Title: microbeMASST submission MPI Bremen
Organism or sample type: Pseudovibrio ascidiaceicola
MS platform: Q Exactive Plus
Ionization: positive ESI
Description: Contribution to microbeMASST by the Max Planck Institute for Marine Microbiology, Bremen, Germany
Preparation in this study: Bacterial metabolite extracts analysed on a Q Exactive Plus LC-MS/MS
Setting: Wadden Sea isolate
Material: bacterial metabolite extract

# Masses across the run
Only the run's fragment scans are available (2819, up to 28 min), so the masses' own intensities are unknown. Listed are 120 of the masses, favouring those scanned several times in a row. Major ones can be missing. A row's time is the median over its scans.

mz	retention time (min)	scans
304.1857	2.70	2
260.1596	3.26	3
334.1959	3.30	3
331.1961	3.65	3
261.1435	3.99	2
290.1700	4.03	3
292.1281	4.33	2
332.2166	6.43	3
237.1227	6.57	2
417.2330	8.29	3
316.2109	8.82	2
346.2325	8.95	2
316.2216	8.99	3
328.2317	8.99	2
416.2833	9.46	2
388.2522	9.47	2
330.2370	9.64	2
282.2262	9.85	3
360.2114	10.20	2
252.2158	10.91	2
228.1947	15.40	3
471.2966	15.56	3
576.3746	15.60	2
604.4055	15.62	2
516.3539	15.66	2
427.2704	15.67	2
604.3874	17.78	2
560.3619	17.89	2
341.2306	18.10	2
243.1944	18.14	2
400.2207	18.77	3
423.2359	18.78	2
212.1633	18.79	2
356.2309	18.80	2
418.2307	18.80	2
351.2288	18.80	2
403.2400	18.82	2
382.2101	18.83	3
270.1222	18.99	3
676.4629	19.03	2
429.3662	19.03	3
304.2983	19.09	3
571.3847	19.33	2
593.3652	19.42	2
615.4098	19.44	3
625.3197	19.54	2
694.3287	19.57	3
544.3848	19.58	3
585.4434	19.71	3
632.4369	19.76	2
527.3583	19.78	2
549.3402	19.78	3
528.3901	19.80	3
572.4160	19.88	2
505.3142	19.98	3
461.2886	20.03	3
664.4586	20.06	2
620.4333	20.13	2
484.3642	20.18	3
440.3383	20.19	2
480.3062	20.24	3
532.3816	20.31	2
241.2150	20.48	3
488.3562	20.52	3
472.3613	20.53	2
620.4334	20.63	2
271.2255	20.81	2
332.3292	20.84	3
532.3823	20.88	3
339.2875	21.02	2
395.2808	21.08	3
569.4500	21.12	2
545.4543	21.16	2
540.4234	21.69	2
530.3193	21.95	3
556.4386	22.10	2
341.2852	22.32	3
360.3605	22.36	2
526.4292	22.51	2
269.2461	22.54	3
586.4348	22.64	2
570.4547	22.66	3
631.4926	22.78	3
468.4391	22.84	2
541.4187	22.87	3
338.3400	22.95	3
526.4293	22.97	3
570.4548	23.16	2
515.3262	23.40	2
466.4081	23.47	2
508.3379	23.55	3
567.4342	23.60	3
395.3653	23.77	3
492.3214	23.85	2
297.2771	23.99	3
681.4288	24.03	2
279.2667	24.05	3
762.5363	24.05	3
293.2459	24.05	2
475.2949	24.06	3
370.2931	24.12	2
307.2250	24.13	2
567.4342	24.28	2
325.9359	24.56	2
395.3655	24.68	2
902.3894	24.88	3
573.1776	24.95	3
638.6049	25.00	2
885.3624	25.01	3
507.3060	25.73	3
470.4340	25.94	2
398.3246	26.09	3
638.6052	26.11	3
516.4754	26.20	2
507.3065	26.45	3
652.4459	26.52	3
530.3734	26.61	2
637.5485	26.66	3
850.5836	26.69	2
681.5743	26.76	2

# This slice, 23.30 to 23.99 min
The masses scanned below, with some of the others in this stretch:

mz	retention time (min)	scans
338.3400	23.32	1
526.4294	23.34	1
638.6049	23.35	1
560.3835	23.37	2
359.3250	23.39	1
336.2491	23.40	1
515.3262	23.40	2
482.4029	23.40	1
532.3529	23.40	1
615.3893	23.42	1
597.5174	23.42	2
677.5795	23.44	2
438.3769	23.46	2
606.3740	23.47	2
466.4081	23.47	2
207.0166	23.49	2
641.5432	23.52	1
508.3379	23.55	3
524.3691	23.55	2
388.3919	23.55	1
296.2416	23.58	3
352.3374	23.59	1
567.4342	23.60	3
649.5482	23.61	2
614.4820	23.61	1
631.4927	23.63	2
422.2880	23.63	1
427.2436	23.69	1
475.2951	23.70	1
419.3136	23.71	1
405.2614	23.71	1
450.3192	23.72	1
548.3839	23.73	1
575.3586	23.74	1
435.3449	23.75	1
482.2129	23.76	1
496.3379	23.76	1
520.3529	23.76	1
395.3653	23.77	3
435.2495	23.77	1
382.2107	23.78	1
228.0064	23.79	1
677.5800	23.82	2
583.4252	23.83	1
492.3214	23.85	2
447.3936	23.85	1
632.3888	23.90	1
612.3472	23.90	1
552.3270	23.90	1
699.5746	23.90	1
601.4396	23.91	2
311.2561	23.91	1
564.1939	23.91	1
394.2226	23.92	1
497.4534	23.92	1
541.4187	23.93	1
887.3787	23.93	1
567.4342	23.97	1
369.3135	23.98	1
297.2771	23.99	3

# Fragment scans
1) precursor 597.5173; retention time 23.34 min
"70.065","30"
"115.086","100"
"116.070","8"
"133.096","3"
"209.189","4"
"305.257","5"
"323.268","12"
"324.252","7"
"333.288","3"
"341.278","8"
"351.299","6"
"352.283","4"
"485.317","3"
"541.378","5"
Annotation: Likely formula C35H68N2O5 ([M+H]+, ion C35H69N2O5+). (p = 0.98). Likely class: Carboxylic acids and derivatives.
Possible structures for C35H68N2O5 [M+H]+ (probability): CCCCCCCCCCCCCCCC(=O)OC(CCCCCCCCCCC)CC(=O)NC(CCCN)C(=O)O (in silico) (0.17) | CCCCCCCCCCCCCCCC(=O)OC(CCCCCC)CCCCCCC(=O)NC(CCCN)C(=O)O (0.13) | not listed (0.70)
Peak assignments: 70.065: C4H8N+ | 115.086: C5H11N2O+ | 116.070: C5H10NO2+ | 305.257: C19H33N2O+ | 323.268: C19H35N2O2+ | 324.252: C19H34NO3+ | 341.278: C19H37N2O3+ | 351.299: C21H39N2O2+

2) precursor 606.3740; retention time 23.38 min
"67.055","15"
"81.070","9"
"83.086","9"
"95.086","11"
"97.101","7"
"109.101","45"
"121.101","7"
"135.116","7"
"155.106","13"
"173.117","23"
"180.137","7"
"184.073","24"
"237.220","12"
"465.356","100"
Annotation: Ion formula C30H57NO9P+; adduct and structure open. (p = 0.97). Likely class: Glycerophospholipids.
Peak assignments: 67.055: C5H7+ | 81.070: C6H9+ | 83.086: C6H11+ | 95.086: C7H11+ | 97.101: C7H13+ | 109.101: C8H13+ | 121.101: C9H13+ | 135.116: C10H15+ | 155.106: C9H15O2+ | 173.117: C9H17O3+ | 180.137: C11H18NO+ | 184.073: C5H15NO4P+ | 237.220: C16H29O+ | 465.356: C28H49O5+

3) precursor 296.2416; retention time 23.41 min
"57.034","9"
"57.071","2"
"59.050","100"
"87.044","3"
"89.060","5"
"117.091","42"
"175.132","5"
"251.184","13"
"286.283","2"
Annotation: Likely formula C14H30O5 ([M+NH4]+, ion C14H34NO5+). (p = 0.71).
Possible structures for C14H30O5 [M+NH4]+ (probability): CCOCC(C)OCC(C)OCC(C)OCC(C)O (0.27) | 2-[2-[2-(2-ethoxypropoxy)propoxy]propoxy]propan-1-ol, CCOC(C)COC(C)COC(C)COC(C)CO (0.08) | CCOCCCOCCCOCCCOCCCO (in silico) (0.03) | not listed (0.62)
Peak assignments: 57.034: C3H5O+ | 59.050: C3H7O+ | 89.060: C4H9O2+ | 117.091: C6H13O2+ | 251.184: C12H27O5+ (loss of C2H7N)

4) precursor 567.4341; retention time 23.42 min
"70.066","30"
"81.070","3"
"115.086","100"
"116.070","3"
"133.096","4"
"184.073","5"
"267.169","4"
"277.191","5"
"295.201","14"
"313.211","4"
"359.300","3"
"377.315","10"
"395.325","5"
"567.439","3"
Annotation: Likely formula C32H58N2O6 ([M+H]+, ion C32H59N2O6+). (p = 0.95). Likely class: Carboxylic acids and derivatives.
Peak assignments: 70.066: C4H8N+ | 115.086: C5H11N2O+ | 277.191: C16H25N2O2+ | 295.201: C16H27N2O3+ | 377.315: C23H41N2O2+ | 395.325: C23H43N2O3+ | 567.439: C32H59N2O6+ (precursor)

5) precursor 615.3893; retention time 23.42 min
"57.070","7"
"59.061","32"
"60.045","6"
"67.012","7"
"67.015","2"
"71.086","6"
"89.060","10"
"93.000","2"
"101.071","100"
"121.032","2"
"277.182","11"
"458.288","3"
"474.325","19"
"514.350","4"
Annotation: Fragments with one fitting formula: 101.071 C4H9N2O+, 89.060 C4H9O2+, 60.045 C2H6NO+, 57.070 C4H9+. No formula scored well. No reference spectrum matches.

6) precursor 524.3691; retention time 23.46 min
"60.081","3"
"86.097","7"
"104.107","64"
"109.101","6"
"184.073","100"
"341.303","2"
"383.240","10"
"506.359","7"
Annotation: Lipid: LPC 18:0 (C26H54NO7P, [M+H]+).
Peak assignments: 86.097: C5H12N+ | 104.107: C5H14NO+ | 109.101: C8H13+ | 184.073: C5H15NO4P+ | 506.359: C26H53NO6P+ (loss of H2O)

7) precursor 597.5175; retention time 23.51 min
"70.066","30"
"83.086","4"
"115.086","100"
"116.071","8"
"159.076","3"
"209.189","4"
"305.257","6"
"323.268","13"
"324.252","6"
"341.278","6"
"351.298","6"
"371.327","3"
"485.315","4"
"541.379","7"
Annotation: Likely formula C35H68N2O5 ([M+H]+, ion C35H69N2O5+). (p = 0.97). Likely class: Carboxylic acids and derivatives.
Possible structures for C35H68N2O5 [M+H]+ (probability): CCCCCCCCCCCCCCCC(=O)OC(CCCCCCCCCCC)CC(=O)NC(CCCN)C(=O)O (in silico) (0.17) | CCCCCCCCCCCCCCCC(=O)OC(CCCCCC)CCCCCCC(=O)NC(CCCN)C(=O)O (0.13) | not listed (0.70)
Peak assignments: 70.066: C4H8N+ | 115.086: C5H11N2O+ | 116.071: C5H10NO2+ | 305.257: C19H33N2O+ | 323.268: C19H35N2O2+ | 324.252: C19H34NO3+ | 341.278: C19H37N2O3+

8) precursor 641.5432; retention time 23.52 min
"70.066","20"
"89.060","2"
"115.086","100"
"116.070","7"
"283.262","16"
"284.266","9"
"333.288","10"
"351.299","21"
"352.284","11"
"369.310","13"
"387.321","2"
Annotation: Likely formula C37H72N2O6 ([M+H]+, ion C37H73N2O6+). (p = 0.93). Likely class: Carboxylic acids and derivatives.
Possible structures for C37H72N2O6 [M+H]+ (probability): CCCCCCCCCCCCCC(O)CC(=O)OC(CCCCCCCCCCCCC)CC(=O)NC(CCCN)C(=O)O (in silico) (0.12) | CC(C)CCCCCCCCCCC(O)CC(=O)OC(CCCCCCCCCCC(C)C)CC(=O)NC(CCCN)C(=O)O (in silico) (0.05) | not listed (0.83)
Peak assignments: 70.066: C4H8N+ | 115.086: C5H11N2O+ | 116.070: C5H10NO2+ | 283.262: C18H35O2+ | 351.299: C21H39N2O2+ | 352.284: C21H38NO3+ | 369.310: C21H41N2O3+

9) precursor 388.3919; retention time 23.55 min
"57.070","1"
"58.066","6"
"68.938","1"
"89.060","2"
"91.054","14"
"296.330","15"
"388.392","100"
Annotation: Ion formula C27H50N+; adduct and structure open. (p = 1.00). Likely class: Benzene and substituted derivatives.
Peak assignments: 57.070: C4H9+ | 58.066: C3H8N+ | 91.054: C7H7+ | 296.330: C20H42N+ (loss of C7H8) | 388.392: C27H50N+ (precursor)

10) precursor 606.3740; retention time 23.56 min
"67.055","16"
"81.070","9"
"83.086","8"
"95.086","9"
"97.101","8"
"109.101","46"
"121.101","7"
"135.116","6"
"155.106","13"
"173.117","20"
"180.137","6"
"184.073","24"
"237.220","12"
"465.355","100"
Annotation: Ion formula C30H57NO9P+; adduct and structure open. (p = 0.97). Likely class: Glycerophospholipids.
Peak assignments: 67.055: C5H7+ | 81.070: C6H9+ | 83.086: C6H11+ | 95.086: C7H11+ | 97.101: C7H13+ | 109.101: C8H13+ | 121.101: C9H13+ | 135.116: C10H15+ | 155.106: C9H15O2+ | 173.117: C9H17O3+ | 180.137: C11H18NO+ | 184.073: C5H15NO4P+ | 237.220: C16H29O+ | 465.355: C28H49O5+

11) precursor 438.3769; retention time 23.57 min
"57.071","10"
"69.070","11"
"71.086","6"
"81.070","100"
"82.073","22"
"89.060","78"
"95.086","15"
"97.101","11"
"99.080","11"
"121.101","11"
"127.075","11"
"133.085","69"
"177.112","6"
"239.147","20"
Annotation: Best ion formula, uncertain: C23H52NO6+. (p = 0.71).
Possible structures for C23H48O6 [M+NH4]+ (probability): 2-[2-[2-[2-(2-tridecoxyethoxy)ethoxy]ethoxy]ethoxy]ethanol, CCCCCCCCCCCCCOCCOCCOCCOCCOCCO (0.35) | not listed (0.65)
Peak assignments: 57.071: C4H9+ | 69.070: C5H9+ | 71.086: C5H11+ | 81.070: C6H9+ | 95.086: C7H11+ | 97.101: C7H13+ | 99.080: C6H11O+ | 121.101: C9H13+ | 127.075: C7H11O2+

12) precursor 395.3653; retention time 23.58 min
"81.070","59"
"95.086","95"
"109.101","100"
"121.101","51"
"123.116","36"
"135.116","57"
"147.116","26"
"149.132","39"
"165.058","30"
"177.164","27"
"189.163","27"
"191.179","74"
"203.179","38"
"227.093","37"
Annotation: Ion formula C29H47+; adduct and structure open. (p = 0.99). Likely class: Steroids and steroid derivatives.
Peak assignments: 81.070: C6H9+ | 95.086: C7H11+ | 109.101: C8H13+ | 121.101: C9H13+ | 123.116: C9H15+ | 135.116: C10H15+ | 147.116: C11H15+ | 149.132: C11H17+ | 177.164: C13H21+ | 189.163: C14H21+ | 191.179: C14H23+ | 203.179: C15H23+

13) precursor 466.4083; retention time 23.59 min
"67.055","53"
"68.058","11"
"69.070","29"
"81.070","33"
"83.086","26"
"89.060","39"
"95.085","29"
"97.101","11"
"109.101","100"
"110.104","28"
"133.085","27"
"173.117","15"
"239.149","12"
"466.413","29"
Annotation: Best ion formula, uncertain: C25H56NO6+. This spectrum alone may not be enough to confirm it. (p = 0.64).
Possible structures for C25H52O6 [M+NH4]+ (probability): CCCCCCCCCCCCCCCOCCOCCOCCOCCOCCO (0.16) | not listed (0.84)
Peak assignments: 67.055: C5H7+ | 69.070: C5H9+ | 81.070: C6H9+ | 83.086: C6H11+ | 95.085: C7H11+ | 97.101: C7H13+ | 109.101: C8H13+ | 173.117: C9H17O3+ | 239.149: C10H23O6+ | 466.413: C25H56NO6+ (precursor)

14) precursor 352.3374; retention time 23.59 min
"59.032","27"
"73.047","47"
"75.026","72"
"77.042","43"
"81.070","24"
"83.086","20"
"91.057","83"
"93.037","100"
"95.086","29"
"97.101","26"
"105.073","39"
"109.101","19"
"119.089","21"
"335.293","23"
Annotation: Fragments with one fitting formula: 109.101 C8H13+, 97.101 C7H13+, 95.086 C7H11+, 83.086 C6H11+, 81.070 C6H9+. No formula scored well. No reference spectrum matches.

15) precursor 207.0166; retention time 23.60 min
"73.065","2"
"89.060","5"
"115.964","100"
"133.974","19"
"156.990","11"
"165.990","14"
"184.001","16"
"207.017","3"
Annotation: Likely inorganic or metal-containing ion. (p = 0.80)

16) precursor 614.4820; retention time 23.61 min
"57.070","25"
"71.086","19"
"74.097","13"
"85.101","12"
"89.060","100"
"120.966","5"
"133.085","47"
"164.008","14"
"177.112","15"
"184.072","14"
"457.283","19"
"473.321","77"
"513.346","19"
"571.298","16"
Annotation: Likely formula C31H64O10 ([M+NH4]+, ion C31H68NO10+). (p = 0.95). Likely class: Organooxygen compounds.
Possible structures for C31H64O10 [M+NH4]+ (probability): CCCCCCCCCCCCCOCCOCCOCCOCCOCCOCCOCCOCCOCCO (0.44) | not listed (0.56)
Peak assignments: 57.070: C4H9+ | 71.086: C5H11+ | 85.101: C6H13+ | 89.060: C4H9O2+ | 133.085: C6H13O3+ | 177.112: C8H17O4+

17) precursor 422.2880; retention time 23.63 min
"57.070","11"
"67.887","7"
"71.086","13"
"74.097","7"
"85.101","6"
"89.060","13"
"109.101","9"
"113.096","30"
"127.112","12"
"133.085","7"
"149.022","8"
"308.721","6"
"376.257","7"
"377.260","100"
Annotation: Best ion formula, uncertain: C24H40NO5+. Some main peaks are unassigned, so the spectrum may be mixed.

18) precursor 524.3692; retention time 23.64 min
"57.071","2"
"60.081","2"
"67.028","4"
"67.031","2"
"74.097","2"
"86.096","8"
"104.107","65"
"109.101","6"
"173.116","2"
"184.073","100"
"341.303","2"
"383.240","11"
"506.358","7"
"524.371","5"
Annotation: [M+H]+ of LPC 18:0, C26H54NO7P (rule-based lipid annotation).
Peak assignments: 86.096: C5H12N+ | 104.107: C5H14NO+ | 109.101: C8H13+ | 184.073: C5H15NO4P+ | 506.358: C26H53NO6P+ (loss of H2O) | 524.371: C26H55NO7P+ (precursor)

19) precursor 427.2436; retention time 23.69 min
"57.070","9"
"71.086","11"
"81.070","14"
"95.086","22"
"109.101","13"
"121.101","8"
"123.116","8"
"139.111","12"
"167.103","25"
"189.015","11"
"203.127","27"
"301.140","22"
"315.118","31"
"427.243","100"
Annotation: Best ion formula, uncertain: C24H36NaO5+. (p = 0.51).
Peak assignments: 57.070: C4H9+ | 71.086: C5H11+ | 81.070: C6H9+ | 95.086: C7H11+ | 109.101: C8H13+ | 121.101: C9H13+ | 123.116: C9H15+ | 139.111: C9H15O+ | 167.103: C8H16NaO2+ | 189.015: C8H6NaO4+ | 203.127: C10H19O4+ | 301.140: C16H22NaO4+ | 427.243: C24H36NaO5+ (precursor)

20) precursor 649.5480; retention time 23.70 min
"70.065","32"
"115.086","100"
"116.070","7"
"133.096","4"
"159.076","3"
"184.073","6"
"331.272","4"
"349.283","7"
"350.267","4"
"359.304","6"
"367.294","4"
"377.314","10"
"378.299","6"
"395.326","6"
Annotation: [M+H]+ of C39H72N2O5; a weak lead is CCCCCCC=CCCCCCCCC(=O)OC(C=CCCCCCCCC)CCCCCCC(=O)NC(CCCN)C(=O)O or something close to it. (p = 0.52). Likely class: Carboxylic acids and derivatives.
Possible structures for C39H72N2O5 [M+H]+ (probability): CCCCCCC=CCCCCCCCC(=O)OC(C=CCCCCCCCC)CCCCCCC(=O)NC(CCCN)C(=O)O (0.15) | not listed (0.85)
Peak assignments: 70.065: C4H8N+ | 115.086: C5H11N2O+ | 116.070: C5H10NO2+ | 349.283: C21H37N2O2+ | 350.267: C21H36NO3+ | 359.304: C23H39N2O+ | 367.294: C21H39N2O3+ | 377.314: C23H41N2O2+ | 378.299: C23H40NO3+ | 395.326: C23H43N2O3+

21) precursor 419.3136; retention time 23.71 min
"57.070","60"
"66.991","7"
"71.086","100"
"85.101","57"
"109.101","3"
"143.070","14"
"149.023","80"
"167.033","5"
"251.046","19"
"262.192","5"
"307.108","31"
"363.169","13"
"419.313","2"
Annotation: Fragments with one fitting formula: 85.101 C6H13+, 71.086 C5H11+. No formula scored well. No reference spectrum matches.

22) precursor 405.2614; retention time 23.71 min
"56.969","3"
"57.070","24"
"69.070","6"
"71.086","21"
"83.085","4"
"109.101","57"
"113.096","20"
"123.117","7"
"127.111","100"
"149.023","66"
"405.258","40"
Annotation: Likely formula C24H36O5 ([M+H]+, ion C24H37O5+). (p = 0.95). Likely class: Benzene and substituted derivatives.
Peak assignments: 57.070: C4H9+ | 69.070: C5H9+ | 71.086: C5H11+ | 83.085: C6H11+ | 109.101: C8H13+ | 113.096: C7H13O+ | 123.117: C9H15+ | 127.111: C8H15O+ | 149.023: C8H5O3+

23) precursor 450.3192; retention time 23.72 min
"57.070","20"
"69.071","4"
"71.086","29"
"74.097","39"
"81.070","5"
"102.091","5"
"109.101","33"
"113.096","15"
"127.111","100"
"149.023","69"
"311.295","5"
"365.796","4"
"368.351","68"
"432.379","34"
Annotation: Best ion formula, uncertain: C26H44NO5+. (p = 0.66).
Peak assignments: 57.070: C4H9+ | 69.071: C5H9+ | 71.086: C5H11+ | 81.070: C6H9+ | 109.101: C8H13+ | 113.096: C7H13O+ | 127.111: C8H15O+ | 149.023: C8H5O3+ | 311.295: C20H39O2+

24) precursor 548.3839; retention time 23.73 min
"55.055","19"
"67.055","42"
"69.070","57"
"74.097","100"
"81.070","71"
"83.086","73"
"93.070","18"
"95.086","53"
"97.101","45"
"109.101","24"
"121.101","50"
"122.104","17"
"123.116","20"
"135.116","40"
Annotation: Fragments with one fitting formula: 135.116 C10H15+, 123.116 C9H15+, 121.101 C9H13+, 109.101 C8H13+, 97.101 C7H13+, 95.086 C7H11+, 93.070 C7H9+, 83.086 C6H11+, 81.070 C6H9+, 74.097 C4H12N+, 69.070 C5H9+, 67.055 C5H7+. Ranked ion formulas (unconfirmed): C32H55NO4P+ 0.27. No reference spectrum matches.

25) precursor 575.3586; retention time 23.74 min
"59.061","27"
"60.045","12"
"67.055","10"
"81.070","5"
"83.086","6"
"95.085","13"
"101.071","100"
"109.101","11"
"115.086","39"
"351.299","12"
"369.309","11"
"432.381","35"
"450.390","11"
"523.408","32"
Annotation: Fragments with one fitting formula: 115.086 C5H11N2O+, 109.101 C8H13+, 101.071 C4H9N2O+, 95.085 C7H11+, 83.086 C6H11+, 67.055 C5H7+, 60.045 C2H6NO+, 59.061 C2H7N2+. No formula scored well. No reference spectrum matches.

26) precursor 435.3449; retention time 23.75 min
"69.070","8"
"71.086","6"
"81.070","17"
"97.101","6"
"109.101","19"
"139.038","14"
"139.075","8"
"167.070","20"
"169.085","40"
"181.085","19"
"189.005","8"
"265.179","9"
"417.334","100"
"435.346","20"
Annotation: Ion formula C27H47O4+; adduct and structure open. (p = 0.99).
Peak assignments: 69.070: C5H9+ | 71.086: C5H11+ | 81.070: C6H9+ | 97.101: C7H13+ | 109.101: C8H13+ | 139.038: C7H7O3+ | 139.075: C8H11O2+ | 167.070: C9H11O3+ | 169.085: C9H13O3+ | 181.085: C10H13O3+ | 265.179: C16H25O3+ | 417.334: C27H45O3+ (loss of H2O) | 435.346: C27H47O4+ (precursor)

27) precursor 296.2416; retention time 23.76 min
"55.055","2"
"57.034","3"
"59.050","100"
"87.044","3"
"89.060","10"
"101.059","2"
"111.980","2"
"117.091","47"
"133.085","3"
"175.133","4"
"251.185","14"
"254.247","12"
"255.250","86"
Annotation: Best ion formula, uncertain: C14H34NO5+. (p = 0.71).
Possible structures for C14H30O5 [M+NH4]+ (probability): CCOCC(C)OCC(C)OCC(C)OCC(C)O (0.27) | 2-[2-[2-(2-ethoxypropoxy)propoxy]propoxy]propan-1-ol, CCOC(C)COC(C)COC(C)COC(C)CO (0.08) | CCOCCCOCCCOCCCOCCCO (in silico) (0.03) | not listed (0.62)
Peak assignments: 59.050: C3H7O+ | 89.060: C4H9O2+ | 117.091: C6H13O2+ | 251.185: C12H27O5+ (loss of C2H7N)

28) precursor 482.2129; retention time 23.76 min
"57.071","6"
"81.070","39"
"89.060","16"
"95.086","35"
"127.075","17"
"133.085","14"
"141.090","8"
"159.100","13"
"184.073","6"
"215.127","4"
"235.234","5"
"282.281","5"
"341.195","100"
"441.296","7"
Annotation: Neutral losses: C2H8NO4P to 341.195. Fragments with one fitting formula: 141.090 C8H13O2+, 133.085 C6H13O3+, 127.075 C7H11O2+, 95.086 C7H11+, 89.060 C4H9O2+, 81.070 C6H9+. Ranked ion formulas (unconfirmed): C25H33NNaO7+ 0.17. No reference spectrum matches.

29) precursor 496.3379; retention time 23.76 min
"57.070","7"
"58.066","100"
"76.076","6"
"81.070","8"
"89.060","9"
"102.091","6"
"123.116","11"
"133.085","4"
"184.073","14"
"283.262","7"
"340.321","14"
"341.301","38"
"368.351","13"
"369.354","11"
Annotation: Ion formula C24H51NO7P+; adduct and structure open. (p = 0.96). Likely class: Glycerophospholipids.
Peak assignments: 57.070: C4H9+ | 58.066: C3H8N+ | 76.076: C3H10NO+ | 81.070: C6H9+ | 102.091: C5H12NO+ | 123.116: C9H15+ | 184.073: C5H15NO4P+ | 283.262: C18H35O2+ | 340.321: C21H42NO2+ | 368.351: C23H46NO2+

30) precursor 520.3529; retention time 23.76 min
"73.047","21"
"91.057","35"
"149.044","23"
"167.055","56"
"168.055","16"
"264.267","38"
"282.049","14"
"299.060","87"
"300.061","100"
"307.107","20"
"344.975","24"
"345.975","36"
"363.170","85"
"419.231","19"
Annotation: Fragments with one fitting formula: 168.055 C10H6N3+, 149.044 C5H9O5+. No formula scored well. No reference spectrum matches.

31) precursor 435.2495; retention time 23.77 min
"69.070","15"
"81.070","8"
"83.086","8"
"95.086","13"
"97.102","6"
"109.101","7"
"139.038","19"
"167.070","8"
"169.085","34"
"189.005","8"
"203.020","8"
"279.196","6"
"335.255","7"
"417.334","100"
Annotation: Fragments with one fitting formula: 139.038 C7H7O3+, 109.101 C8H13+, 97.102 C7H13+, 95.086 C7H11+, 83.086 C6H11+, 81.070 C6H9+, 69.070 C5H9+. No formula scored well. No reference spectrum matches.

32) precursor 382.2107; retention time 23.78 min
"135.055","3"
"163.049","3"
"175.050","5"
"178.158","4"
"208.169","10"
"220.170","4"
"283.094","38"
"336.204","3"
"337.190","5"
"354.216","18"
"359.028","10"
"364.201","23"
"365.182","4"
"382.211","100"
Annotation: Ion formula C22H28N3O3+; adduct and structure open. (p = 0.90).
Peak assignments: 135.055: C7H7N2O+ | 163.049: C8H7N2O2+ | 175.050: C9H7N2O2+ | 178.158: C12H20N+ | 208.169: C13H22NO+ | 220.170: C14H22NO+ | 283.094: C15H13N3O3+• | 337.190: C21H25N2O2+ (loss of CH3NO) | 354.216: C21H28N3O2+ (loss of CO) | 364.201: C22H26N3O2+ (loss of H2O) | 382.211: C22H28N3O3+ (precursor)

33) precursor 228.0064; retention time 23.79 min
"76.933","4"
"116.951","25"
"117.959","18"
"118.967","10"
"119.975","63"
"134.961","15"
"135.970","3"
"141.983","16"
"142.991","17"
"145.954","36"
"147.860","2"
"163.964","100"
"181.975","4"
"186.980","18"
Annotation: Likely inorganic or metal-containing ion. (p = 0.80)

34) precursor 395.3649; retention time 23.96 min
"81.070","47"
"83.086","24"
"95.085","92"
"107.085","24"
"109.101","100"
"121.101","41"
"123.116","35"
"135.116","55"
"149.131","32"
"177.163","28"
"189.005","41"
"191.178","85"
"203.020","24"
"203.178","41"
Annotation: Best ion formula, uncertain: C29H47+. (p = 0.59).
Peak assignments: 81.070: C6H9+ | 83.086: C6H11+ | 95.085: C7H11+ | 107.085: C8H11+ | 109.101: C8H13+ | 121.101: C9H13+ | 123.116: C9H15+ | 135.116: C10H15+ | 149.131: C11H17+ | 177.163: C13H21+ | 191.178: C14H23+ | 203.178: C15H23+

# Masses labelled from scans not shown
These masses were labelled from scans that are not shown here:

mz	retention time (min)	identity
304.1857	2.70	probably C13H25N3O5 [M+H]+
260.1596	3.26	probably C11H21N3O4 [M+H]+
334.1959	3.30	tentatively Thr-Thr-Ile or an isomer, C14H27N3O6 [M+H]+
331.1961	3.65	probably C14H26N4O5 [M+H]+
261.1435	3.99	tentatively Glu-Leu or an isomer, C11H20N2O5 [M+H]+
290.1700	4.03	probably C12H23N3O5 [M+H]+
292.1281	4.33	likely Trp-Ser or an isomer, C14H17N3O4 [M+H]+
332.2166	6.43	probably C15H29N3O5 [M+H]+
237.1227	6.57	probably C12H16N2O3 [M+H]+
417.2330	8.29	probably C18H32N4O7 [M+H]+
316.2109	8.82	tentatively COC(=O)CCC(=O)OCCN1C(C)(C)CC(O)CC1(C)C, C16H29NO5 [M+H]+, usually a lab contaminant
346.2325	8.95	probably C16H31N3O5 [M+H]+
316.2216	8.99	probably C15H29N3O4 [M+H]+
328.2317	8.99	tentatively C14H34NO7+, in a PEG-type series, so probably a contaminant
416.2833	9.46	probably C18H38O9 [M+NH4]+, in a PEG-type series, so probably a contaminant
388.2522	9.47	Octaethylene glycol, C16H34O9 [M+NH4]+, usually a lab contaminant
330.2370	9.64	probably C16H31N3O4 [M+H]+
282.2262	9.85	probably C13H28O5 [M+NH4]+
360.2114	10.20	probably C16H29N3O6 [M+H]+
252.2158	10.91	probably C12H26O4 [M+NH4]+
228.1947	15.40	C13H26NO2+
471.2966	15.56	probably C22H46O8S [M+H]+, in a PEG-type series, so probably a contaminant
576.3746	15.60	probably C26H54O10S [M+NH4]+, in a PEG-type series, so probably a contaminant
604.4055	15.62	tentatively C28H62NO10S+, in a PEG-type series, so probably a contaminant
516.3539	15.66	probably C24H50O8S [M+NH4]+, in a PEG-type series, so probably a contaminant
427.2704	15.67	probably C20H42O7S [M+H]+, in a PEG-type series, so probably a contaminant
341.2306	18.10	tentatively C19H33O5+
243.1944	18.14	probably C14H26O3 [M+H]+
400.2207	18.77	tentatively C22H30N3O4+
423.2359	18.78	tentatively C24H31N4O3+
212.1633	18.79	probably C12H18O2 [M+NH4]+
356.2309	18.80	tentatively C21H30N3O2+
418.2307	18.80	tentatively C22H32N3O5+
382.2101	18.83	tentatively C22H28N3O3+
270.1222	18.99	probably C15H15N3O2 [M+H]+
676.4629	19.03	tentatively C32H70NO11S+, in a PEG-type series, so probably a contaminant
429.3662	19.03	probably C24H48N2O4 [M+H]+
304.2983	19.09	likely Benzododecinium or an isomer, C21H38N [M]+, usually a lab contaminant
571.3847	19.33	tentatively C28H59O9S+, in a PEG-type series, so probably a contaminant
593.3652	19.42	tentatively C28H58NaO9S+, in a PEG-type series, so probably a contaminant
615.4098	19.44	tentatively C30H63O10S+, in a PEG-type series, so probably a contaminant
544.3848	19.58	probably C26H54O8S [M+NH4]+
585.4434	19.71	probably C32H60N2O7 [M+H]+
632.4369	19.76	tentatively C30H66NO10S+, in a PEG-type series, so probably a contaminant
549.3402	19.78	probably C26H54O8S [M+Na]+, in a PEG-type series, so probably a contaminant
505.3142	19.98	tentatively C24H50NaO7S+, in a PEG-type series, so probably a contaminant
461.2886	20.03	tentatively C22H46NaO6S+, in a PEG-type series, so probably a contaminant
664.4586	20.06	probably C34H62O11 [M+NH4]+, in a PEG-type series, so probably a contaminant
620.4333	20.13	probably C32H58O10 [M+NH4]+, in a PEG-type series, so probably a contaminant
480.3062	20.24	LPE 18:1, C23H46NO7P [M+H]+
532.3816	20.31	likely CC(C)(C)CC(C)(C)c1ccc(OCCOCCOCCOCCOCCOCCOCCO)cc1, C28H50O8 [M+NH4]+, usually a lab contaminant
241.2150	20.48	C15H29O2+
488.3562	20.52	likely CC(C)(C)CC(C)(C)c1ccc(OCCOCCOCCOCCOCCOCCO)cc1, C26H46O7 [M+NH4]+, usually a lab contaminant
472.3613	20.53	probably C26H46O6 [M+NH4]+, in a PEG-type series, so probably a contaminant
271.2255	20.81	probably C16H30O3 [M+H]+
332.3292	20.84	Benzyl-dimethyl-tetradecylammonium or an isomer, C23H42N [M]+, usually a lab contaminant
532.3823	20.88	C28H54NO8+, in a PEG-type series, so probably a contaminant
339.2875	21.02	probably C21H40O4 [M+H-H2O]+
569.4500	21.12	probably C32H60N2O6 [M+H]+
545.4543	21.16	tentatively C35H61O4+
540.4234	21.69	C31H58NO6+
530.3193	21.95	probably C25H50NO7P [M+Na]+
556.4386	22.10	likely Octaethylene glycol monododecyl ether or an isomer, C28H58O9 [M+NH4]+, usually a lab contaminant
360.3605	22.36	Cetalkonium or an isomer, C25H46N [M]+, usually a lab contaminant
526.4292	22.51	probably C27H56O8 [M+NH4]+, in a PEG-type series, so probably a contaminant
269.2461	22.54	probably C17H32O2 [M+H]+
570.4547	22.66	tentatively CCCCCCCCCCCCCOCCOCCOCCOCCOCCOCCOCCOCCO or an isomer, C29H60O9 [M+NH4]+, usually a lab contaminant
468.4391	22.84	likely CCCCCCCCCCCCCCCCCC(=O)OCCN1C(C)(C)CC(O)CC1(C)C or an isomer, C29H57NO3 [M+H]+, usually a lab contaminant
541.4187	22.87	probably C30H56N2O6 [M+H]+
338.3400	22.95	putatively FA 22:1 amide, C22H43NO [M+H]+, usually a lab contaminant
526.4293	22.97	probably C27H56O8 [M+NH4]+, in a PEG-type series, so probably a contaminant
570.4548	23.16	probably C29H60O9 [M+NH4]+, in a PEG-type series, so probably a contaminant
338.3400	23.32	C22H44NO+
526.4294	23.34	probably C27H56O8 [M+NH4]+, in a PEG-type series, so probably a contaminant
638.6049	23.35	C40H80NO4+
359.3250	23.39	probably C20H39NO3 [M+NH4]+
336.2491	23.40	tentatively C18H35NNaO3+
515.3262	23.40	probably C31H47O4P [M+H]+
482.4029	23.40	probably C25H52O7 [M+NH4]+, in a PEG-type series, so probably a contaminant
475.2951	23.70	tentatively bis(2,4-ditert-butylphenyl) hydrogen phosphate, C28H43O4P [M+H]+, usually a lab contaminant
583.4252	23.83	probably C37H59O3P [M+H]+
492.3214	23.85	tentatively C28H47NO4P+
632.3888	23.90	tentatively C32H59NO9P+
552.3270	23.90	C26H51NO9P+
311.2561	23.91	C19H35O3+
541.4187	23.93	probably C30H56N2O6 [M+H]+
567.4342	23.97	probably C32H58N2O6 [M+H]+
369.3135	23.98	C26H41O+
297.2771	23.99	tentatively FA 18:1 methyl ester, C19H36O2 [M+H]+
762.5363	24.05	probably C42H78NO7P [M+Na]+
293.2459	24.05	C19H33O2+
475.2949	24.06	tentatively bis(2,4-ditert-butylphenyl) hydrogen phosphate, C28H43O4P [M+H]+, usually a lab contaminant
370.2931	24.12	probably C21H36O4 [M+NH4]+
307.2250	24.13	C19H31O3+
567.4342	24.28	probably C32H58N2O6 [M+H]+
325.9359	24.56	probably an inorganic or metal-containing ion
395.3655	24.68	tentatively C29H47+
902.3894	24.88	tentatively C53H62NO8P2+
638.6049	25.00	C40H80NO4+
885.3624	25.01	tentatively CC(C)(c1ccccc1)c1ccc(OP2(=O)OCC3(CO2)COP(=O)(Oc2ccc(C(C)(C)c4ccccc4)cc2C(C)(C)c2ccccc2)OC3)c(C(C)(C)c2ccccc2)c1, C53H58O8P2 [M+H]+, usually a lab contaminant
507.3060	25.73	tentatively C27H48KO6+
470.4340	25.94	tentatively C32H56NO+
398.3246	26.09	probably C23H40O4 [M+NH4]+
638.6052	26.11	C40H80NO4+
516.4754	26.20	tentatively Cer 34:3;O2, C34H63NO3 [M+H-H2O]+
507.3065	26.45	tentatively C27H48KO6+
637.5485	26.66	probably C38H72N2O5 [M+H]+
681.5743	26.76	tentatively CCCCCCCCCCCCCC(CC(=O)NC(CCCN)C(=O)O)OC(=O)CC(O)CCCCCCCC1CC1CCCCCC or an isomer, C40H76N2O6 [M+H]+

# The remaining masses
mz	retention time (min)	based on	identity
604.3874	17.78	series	probably an ethoxylated polymer, in a series with steps of C2H4O
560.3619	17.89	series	probably an ethoxylated polymer, in a series with steps of C2H4O
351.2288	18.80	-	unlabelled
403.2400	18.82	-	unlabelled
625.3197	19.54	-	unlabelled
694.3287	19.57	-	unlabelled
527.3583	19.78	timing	probably [M+H]+ of the molecule that gives 549.3402 (C26H54O8S), in a PEG-type series, so probably a contaminant
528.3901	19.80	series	probably an ethoxylated polymer, in a series with steps of C2H4O
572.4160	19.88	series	probably an ethoxylated polymer, in a series with steps of C2H4O
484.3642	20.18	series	probably an ethoxylated polymer, in a series with steps of C2H4O
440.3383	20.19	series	probably an ethoxylated polymer, in a series with steps of C2H4O
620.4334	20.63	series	probably an ethoxylated polymer, in a series with steps of C2H4O
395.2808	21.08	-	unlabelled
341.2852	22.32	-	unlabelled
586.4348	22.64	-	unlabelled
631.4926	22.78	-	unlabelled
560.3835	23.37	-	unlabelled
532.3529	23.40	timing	probably [M+NH4]+ of the molecule that gives 515.3262 (C31H47O4P)
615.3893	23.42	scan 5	unlabelled
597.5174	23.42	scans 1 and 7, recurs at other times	probably C35H68N2O5 [M+H]+ (perhaps background, or a peak's tail)
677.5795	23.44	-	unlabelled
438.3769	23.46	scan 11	tentatively C23H52NO6+, in a PEG-type series, so probably a contaminant
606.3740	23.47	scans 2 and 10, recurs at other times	C30H57NO9P+ (perhaps background, or a peak's tail)
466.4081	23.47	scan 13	tentatively C25H56NO6+
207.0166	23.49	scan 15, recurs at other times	probably an inorganic or metal-containing ion (perhaps background, or a peak's tail)
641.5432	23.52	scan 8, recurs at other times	probably C37H72N2O6 [M+H]+ (perhaps background, or a peak's tail)
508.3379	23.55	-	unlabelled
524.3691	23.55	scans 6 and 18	LPC 18:0, C26H54NO7P [M+H]+
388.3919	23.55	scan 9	C27H50N+
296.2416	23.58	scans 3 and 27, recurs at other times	probably C14H30O5 [M+NH4]+ (perhaps background, or a peak's tail)
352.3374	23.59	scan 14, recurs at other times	unlabelled (perhaps background, or a peak's tail)
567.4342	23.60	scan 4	probably C32H58N2O6 [M+H]+
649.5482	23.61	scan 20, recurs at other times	tentatively CCCCCCC=CCCCCCCCC(=O)OC(C=CCCCCCCCC)CCCCCCC(=O)NC(CCCN)C(=O)O or an isomer, C39H72N2O5 [M+H]+ (perhaps background, or a peak's tail)
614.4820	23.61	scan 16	probably C31H64O10 [M+NH4]+, in a PEG-type series, so probably a contaminant
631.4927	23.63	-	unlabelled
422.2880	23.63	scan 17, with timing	probably [M+NH4]+ of the molecule that gives 405.2614 (C24H36O5)
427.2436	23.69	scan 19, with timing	probably [M+Na]+ of the molecule that gives 405.2614 (C24H36O5)
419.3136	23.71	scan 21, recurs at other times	unlabelled (perhaps background, or a peak's tail)
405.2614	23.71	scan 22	probably C24H36O5 [M+H]+
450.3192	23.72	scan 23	tentatively C26H44NO5+
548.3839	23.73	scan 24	unlabelled
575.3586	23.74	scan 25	unlabelled
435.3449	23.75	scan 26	C27H47O4+
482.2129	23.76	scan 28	unlabelled
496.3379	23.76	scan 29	C24H51NO7P+
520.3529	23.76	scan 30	unlabelled
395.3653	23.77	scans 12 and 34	C29H47+
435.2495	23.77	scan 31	unlabelled
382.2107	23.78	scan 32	C22H28N3O3+
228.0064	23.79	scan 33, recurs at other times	probably an inorganic or metal-containing ion (perhaps background, or a peak's tail)
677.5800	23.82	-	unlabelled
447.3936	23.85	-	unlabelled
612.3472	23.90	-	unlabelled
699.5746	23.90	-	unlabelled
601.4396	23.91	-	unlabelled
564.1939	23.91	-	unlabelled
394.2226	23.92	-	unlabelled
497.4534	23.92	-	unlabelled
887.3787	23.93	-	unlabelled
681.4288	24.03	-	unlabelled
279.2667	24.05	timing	probably [M+H-H2O]+ of the molecule that gives 297.2771 (tentatively FA 18:1 methyl ester)
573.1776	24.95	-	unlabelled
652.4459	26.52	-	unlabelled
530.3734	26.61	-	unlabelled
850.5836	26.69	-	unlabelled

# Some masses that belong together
- At 19.78 min, 2 masses probably come from one molecule, C26H54O8S, in a PEG-type series, so probably a contaminant: 549.3402 [M+Na]+ and 527.3583 [M+H]+.
- At 23.40 min, 2 masses probably come from one molecule, C31H47O4P: 515.3262 [M+H]+ and 532.3529 [M+NH4]+.
- At 23.71 min, 3 masses probably come from one molecule, C24H36O5: 405.2614 [M+H]+, 427.2436 [M+Na]+ and 422.2880 [M+NH4]+.
- At 23.99 min, 2 masses probably come from one molecule, tentatively FA 18:1 methyl ester (C19H36O2): 297.2771 [M+H]+ and 279.2667 [M+H-H2O]+.